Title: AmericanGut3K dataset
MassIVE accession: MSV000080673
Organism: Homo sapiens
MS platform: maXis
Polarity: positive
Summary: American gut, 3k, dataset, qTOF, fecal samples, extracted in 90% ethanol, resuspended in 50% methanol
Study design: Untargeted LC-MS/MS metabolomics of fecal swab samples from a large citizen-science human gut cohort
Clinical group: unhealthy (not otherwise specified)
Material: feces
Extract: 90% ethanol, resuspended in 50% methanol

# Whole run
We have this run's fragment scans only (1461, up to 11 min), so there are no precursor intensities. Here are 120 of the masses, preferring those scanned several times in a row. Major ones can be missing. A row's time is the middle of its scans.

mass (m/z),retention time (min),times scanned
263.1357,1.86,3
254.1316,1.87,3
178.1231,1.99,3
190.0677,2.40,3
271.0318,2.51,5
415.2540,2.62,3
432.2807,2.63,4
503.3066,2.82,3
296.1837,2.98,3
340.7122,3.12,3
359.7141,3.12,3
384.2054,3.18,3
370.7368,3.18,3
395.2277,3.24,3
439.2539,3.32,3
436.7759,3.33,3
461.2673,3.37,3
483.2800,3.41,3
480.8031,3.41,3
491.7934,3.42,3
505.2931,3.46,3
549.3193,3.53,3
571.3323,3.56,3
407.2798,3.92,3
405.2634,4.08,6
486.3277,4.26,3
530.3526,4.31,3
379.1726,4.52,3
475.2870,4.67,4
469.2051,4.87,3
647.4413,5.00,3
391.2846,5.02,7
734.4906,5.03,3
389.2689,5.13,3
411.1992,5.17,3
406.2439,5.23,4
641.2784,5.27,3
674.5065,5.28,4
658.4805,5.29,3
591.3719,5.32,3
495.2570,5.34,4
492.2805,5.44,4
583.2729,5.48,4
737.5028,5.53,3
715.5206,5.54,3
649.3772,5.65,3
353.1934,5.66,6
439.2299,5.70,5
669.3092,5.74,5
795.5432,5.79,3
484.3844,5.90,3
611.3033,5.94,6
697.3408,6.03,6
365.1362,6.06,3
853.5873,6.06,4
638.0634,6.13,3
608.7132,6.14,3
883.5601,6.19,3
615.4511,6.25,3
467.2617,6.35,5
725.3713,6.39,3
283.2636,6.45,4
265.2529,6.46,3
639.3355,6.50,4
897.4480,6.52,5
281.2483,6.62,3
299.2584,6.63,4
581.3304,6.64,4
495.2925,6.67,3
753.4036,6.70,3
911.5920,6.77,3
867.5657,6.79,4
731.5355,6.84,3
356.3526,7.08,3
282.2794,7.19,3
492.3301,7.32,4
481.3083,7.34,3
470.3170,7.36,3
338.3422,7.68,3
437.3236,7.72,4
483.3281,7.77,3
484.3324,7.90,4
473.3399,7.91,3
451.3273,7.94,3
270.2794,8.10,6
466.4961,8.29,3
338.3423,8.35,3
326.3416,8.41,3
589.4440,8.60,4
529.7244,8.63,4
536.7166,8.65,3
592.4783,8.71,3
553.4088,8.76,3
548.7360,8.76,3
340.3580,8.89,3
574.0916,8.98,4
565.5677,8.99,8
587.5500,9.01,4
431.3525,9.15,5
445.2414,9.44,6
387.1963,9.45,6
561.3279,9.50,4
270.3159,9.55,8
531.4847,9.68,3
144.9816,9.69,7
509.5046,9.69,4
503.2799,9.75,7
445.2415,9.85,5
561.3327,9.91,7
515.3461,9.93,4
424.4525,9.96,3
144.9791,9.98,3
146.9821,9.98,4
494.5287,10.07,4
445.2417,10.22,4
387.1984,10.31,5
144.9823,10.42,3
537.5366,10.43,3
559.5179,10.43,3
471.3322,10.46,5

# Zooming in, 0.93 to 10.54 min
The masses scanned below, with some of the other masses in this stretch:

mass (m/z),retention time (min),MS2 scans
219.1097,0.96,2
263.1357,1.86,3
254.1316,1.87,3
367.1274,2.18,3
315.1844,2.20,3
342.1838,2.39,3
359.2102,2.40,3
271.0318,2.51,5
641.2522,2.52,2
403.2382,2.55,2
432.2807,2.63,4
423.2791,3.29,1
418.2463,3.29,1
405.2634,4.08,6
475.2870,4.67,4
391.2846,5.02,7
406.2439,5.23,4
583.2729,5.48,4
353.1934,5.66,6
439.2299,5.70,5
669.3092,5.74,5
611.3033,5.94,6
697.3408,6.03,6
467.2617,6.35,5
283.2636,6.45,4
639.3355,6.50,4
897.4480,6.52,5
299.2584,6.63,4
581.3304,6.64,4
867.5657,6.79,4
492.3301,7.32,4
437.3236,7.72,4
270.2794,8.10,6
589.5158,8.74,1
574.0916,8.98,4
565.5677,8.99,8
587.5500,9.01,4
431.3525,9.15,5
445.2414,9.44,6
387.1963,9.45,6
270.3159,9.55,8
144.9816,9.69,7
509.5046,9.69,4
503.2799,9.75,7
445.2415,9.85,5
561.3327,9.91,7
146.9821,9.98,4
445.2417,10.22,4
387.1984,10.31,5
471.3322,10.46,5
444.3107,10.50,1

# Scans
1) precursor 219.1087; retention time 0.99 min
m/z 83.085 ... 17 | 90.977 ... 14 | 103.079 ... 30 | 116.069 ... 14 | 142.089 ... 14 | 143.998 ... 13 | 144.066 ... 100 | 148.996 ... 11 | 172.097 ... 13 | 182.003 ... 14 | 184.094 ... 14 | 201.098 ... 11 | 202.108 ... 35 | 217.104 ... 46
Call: Losses from the precursor: H2O to 201.098. Fragments with one fitting formula: 172.097 C8H14NO3+, 144.066 C6H10NO3+, 83.085 C6H11+.

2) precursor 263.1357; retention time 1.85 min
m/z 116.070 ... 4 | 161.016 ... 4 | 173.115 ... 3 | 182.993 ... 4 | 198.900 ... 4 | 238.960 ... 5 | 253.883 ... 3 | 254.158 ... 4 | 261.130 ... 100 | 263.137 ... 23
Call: Tentative composition C12H20N2NaO3+. This ion alone may not settle the call.

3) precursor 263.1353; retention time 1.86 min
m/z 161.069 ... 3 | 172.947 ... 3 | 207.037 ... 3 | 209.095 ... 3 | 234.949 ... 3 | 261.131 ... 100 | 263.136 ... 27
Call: Tentative composition C12H20N2NaO3+. This ion alone may not settle the call.

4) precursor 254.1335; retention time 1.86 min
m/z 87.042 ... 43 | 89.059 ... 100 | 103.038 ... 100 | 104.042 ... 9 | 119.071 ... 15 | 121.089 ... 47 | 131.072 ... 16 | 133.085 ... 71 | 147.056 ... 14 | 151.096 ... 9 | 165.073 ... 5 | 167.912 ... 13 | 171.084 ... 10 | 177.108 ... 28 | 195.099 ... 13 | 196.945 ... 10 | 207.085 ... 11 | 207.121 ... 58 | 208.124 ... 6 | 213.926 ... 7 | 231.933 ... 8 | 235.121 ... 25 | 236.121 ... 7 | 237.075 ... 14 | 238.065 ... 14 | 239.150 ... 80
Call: Fragments with one fitting formula: 103.038 C4H7O3+, 89.059 C4H9O2+. Commonly read as 89.059 (polyethylene glycol unit), though other structures fit.

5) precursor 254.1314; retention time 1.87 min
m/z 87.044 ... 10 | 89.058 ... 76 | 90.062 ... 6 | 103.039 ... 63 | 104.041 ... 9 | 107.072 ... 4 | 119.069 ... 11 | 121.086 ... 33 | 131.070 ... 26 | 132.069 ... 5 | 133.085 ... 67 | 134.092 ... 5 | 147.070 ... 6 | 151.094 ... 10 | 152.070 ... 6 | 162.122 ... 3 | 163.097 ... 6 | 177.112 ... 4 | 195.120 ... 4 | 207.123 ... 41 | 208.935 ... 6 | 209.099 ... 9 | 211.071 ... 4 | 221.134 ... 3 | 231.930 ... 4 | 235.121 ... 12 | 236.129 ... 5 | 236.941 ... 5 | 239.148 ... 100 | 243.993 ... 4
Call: Unassigned.

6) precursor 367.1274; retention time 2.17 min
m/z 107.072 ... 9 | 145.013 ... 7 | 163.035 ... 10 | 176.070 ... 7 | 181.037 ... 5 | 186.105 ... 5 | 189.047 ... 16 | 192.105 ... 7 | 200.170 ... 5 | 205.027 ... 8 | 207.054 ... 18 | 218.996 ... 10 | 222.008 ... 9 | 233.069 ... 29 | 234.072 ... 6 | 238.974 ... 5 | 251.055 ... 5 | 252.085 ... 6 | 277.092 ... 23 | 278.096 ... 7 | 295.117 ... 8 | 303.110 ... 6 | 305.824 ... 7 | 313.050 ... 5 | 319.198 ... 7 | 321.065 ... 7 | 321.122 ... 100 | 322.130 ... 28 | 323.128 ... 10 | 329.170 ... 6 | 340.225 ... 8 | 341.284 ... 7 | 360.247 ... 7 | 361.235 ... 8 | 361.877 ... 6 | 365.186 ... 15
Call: Tentative composition C20H19N2O5+. This scan alone may not settle the call.
Peak assignments:
- m/z 145.013 C5H5O5+
- m/z 163.035 C4H7N2O5+
- m/z 176.070 C10H10NO2+ (C10H9NO3 lost)
- m/z 207.054 C13H7N2O+ (C7H12O4 lost)
- m/z 233.069 C15H9N2O+ (C5H10O4 lost)
- m/z 252.085 C12H14NO5+ (C8H5N lost)
- m/z 277.092 C14H15NO5+•
- m/z 321.122 C19H17N2O3+ (CH2O2 lost)
- m/z 322.130 C19H18N2O3+•

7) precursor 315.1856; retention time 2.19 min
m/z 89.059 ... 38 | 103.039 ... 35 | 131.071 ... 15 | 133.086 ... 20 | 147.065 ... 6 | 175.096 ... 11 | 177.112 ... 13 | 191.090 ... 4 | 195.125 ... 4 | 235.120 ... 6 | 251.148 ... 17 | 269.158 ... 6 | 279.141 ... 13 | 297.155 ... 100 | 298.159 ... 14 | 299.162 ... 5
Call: Likely magnesium adduct ion: MgC15H31O3S+.

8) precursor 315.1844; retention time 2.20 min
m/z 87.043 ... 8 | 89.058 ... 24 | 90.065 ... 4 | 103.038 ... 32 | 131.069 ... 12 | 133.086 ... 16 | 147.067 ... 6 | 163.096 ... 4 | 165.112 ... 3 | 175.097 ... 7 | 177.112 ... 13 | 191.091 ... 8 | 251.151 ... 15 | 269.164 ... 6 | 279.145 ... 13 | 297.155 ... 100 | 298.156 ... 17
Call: Likely magnesium adduct ion: MgC15H31O3S+.

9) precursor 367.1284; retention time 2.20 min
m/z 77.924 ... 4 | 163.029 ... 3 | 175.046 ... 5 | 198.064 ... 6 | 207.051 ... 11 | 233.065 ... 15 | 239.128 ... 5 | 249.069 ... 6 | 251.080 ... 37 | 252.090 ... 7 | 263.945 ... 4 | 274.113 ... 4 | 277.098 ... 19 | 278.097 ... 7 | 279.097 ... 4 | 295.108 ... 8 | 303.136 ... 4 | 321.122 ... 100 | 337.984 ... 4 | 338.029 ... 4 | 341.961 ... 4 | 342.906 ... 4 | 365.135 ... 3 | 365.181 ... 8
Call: Tentative composition C20H19N2O5+. This scan alone may not settle the call.
Peak assignments:
- m/z 207.051 C10H9NO4+•
- m/z 251.080 C15H11N2O2+ (C5H8O3 lost)
- m/z 277.098 C17H13N2O2+ (C3H6O3 lost)
- m/z 279.097 C13H15N2O5+ (C7H4 lost)
- m/z 295.108 C17H15N2O3+ (C3H4O2 lost)
- m/z 321.122 C19H17N2O3+ (CH2O2 lost)

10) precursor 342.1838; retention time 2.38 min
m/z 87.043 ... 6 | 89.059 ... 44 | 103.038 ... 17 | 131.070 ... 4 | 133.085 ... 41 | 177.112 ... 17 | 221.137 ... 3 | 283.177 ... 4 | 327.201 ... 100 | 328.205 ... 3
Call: Likely magnesium adduct ion: MgC18H28N3S+.

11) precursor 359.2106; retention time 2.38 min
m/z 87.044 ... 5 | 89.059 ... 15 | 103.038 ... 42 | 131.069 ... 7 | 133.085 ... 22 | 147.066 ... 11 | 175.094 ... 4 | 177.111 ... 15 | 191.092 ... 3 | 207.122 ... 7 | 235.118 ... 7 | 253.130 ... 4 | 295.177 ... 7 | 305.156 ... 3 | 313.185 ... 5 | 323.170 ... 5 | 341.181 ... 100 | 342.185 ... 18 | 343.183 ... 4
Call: Likely magnesium adduct ion: MgC17H35O4S+.

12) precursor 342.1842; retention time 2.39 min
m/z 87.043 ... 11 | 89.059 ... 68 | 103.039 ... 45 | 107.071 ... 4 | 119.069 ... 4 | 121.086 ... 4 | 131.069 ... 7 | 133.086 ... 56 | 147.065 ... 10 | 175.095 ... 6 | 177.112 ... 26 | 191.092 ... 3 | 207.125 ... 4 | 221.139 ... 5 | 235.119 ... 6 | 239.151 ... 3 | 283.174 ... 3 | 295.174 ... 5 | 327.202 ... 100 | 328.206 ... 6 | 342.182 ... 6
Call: Likely magnesium adduct ion: MgC18H28N3S+.

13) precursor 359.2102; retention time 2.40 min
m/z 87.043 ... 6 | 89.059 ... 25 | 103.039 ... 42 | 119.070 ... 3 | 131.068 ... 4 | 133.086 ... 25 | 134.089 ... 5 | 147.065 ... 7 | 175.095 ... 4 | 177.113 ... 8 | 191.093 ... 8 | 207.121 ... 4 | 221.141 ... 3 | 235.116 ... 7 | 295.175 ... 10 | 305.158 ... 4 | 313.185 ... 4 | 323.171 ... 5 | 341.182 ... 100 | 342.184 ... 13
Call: Likely magnesium adduct ion: MgC17H35O4S+.

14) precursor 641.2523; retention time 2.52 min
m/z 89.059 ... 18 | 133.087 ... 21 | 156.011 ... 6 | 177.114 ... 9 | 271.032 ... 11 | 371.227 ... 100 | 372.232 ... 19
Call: Fragments with one fitting formula: 133.087 C6H13O3+, 89.059 C4H9O2+. Commonly read as 133.087 (polyethylene glycol unit), 89.059 (polyethylene glycol unit), though other structures fit.

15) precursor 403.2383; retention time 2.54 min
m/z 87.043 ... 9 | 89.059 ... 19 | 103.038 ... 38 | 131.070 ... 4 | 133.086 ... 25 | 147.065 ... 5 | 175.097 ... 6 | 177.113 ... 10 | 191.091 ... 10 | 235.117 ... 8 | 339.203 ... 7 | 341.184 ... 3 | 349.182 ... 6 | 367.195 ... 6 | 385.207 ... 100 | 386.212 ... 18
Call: Likely magnesium adduct ion: MgC14H36N4O6Na+.

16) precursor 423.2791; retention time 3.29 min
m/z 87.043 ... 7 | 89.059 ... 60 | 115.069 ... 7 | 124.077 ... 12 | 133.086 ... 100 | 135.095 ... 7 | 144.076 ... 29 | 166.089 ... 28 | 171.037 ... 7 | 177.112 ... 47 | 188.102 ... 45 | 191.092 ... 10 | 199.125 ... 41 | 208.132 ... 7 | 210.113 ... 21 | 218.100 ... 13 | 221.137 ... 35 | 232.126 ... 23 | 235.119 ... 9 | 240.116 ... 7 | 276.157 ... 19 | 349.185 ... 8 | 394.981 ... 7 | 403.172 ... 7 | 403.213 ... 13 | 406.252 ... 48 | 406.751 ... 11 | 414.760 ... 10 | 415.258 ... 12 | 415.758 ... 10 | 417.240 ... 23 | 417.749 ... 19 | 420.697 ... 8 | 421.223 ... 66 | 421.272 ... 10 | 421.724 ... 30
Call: Losses from the precursor: NH3 to 406.252. Fragments with one fitting formula: 144.076 C5H10N3O2+, 133.086 C6H13O3+, 89.059 C4H9O2+, 87.043 C4H7O2+. Commonly read as 133.086 (polyethylene glycol unit), 89.059 (polyethylene glycol unit), though other structures fit.

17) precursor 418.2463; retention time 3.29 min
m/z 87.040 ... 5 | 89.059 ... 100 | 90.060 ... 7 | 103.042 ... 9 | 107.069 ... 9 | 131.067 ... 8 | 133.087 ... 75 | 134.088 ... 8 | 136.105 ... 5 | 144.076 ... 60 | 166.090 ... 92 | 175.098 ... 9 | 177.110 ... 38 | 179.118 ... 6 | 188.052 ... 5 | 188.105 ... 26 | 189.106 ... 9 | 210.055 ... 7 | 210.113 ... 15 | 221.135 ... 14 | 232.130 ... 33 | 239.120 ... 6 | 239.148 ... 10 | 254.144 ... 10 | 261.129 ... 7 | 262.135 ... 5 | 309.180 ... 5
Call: Fragments with one fitting formula: 144.076 C5H10N3O2+, 89.059 C4H9O2+. Commonly read as 89.059 (polyethylene glycol unit), though other structures fit.

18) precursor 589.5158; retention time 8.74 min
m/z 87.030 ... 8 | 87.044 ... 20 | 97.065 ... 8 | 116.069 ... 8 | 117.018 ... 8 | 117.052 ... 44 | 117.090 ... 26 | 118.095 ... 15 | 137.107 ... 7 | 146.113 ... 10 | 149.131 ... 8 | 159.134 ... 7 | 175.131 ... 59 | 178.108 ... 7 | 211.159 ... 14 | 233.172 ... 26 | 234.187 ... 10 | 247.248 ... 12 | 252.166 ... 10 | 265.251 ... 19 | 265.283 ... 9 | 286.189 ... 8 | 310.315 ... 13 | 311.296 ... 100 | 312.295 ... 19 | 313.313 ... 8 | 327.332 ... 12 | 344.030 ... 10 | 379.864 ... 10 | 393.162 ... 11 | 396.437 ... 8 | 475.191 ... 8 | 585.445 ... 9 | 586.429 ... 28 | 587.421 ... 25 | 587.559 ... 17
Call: Tentative composition C38H69O4+. This scan alone may not settle the call. Much of the strong signal is not assigned to this ion.

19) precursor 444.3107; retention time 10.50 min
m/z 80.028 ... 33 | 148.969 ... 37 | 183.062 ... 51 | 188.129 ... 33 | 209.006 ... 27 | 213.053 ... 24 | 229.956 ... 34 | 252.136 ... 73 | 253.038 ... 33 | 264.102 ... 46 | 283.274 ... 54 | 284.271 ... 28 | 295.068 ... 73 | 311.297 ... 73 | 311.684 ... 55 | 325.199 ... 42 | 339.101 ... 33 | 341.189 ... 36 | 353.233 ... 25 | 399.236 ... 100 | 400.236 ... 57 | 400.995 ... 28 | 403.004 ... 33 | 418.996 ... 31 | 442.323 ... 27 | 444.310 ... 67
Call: Tentative composition C27H42NO4+.

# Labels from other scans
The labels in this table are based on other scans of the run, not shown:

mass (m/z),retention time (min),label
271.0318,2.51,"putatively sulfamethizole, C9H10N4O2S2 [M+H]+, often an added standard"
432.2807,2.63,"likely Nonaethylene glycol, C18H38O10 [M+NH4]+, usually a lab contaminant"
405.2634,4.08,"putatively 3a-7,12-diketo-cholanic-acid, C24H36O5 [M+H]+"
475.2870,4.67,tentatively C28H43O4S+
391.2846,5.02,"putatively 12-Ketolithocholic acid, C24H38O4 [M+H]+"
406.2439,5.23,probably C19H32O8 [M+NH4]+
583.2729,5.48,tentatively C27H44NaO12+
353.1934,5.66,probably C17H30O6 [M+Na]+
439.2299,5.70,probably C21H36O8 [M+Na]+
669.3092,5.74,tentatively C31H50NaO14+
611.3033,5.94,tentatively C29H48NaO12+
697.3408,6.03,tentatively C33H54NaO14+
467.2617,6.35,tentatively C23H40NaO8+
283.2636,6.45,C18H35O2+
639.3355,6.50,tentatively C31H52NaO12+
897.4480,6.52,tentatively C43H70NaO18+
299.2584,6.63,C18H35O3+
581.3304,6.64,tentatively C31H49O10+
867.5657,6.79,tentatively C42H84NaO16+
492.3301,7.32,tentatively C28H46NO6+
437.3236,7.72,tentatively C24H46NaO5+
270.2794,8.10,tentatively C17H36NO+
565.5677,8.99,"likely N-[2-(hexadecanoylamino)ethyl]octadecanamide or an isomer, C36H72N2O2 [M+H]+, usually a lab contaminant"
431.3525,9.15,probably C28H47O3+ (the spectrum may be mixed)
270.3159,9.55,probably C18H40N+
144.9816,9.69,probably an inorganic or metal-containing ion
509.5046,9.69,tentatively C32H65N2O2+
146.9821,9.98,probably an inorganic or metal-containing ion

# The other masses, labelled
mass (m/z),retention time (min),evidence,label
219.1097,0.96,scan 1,unlabelled
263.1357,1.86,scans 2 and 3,tentatively C12H20N2NaO3+
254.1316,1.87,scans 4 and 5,unlabelled
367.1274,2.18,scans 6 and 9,tentatively C20H19N2O5+
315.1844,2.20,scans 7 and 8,"probably a magnesium adduct ion, in a PEG-type series, so probably a contaminant"
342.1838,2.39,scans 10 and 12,"probably a magnesium adduct ion, in a PEG-type series, so probably a contaminant"
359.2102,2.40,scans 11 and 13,"probably a magnesium adduct ion, in a PEG-type series, so probably a contaminant"
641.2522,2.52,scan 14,unlabelled
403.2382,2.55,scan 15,"probably a magnesium adduct ion, in a PEG-type series, so probably a contaminant"
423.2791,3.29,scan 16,unlabelled
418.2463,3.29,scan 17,unlabelled
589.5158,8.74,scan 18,tentatively C38H69O4+ (the spectrum may be mixed)
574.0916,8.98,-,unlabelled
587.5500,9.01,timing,"probably [M+Na]+ of the molecule that gives 565.5677 (likely N-[2-(hexadecanoylamino)ethyl]octadecanamide or an isomer), usually a lab contaminant"
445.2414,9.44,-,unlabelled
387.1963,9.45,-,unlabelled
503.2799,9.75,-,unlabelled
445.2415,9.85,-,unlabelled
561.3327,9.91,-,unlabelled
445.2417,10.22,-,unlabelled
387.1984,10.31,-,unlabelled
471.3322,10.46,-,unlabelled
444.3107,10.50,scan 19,tentatively C27H42NO4+

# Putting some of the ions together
- At 8.99 min, 2 masses probably come from one molecule, likely N-[2-(hexadecanoylamino)ethyl]octadecanamide or an isomer (C36H72N2O2), usually a lab contaminant: 565.5677 [M+H]+ and 587.5500 [M+Na]+.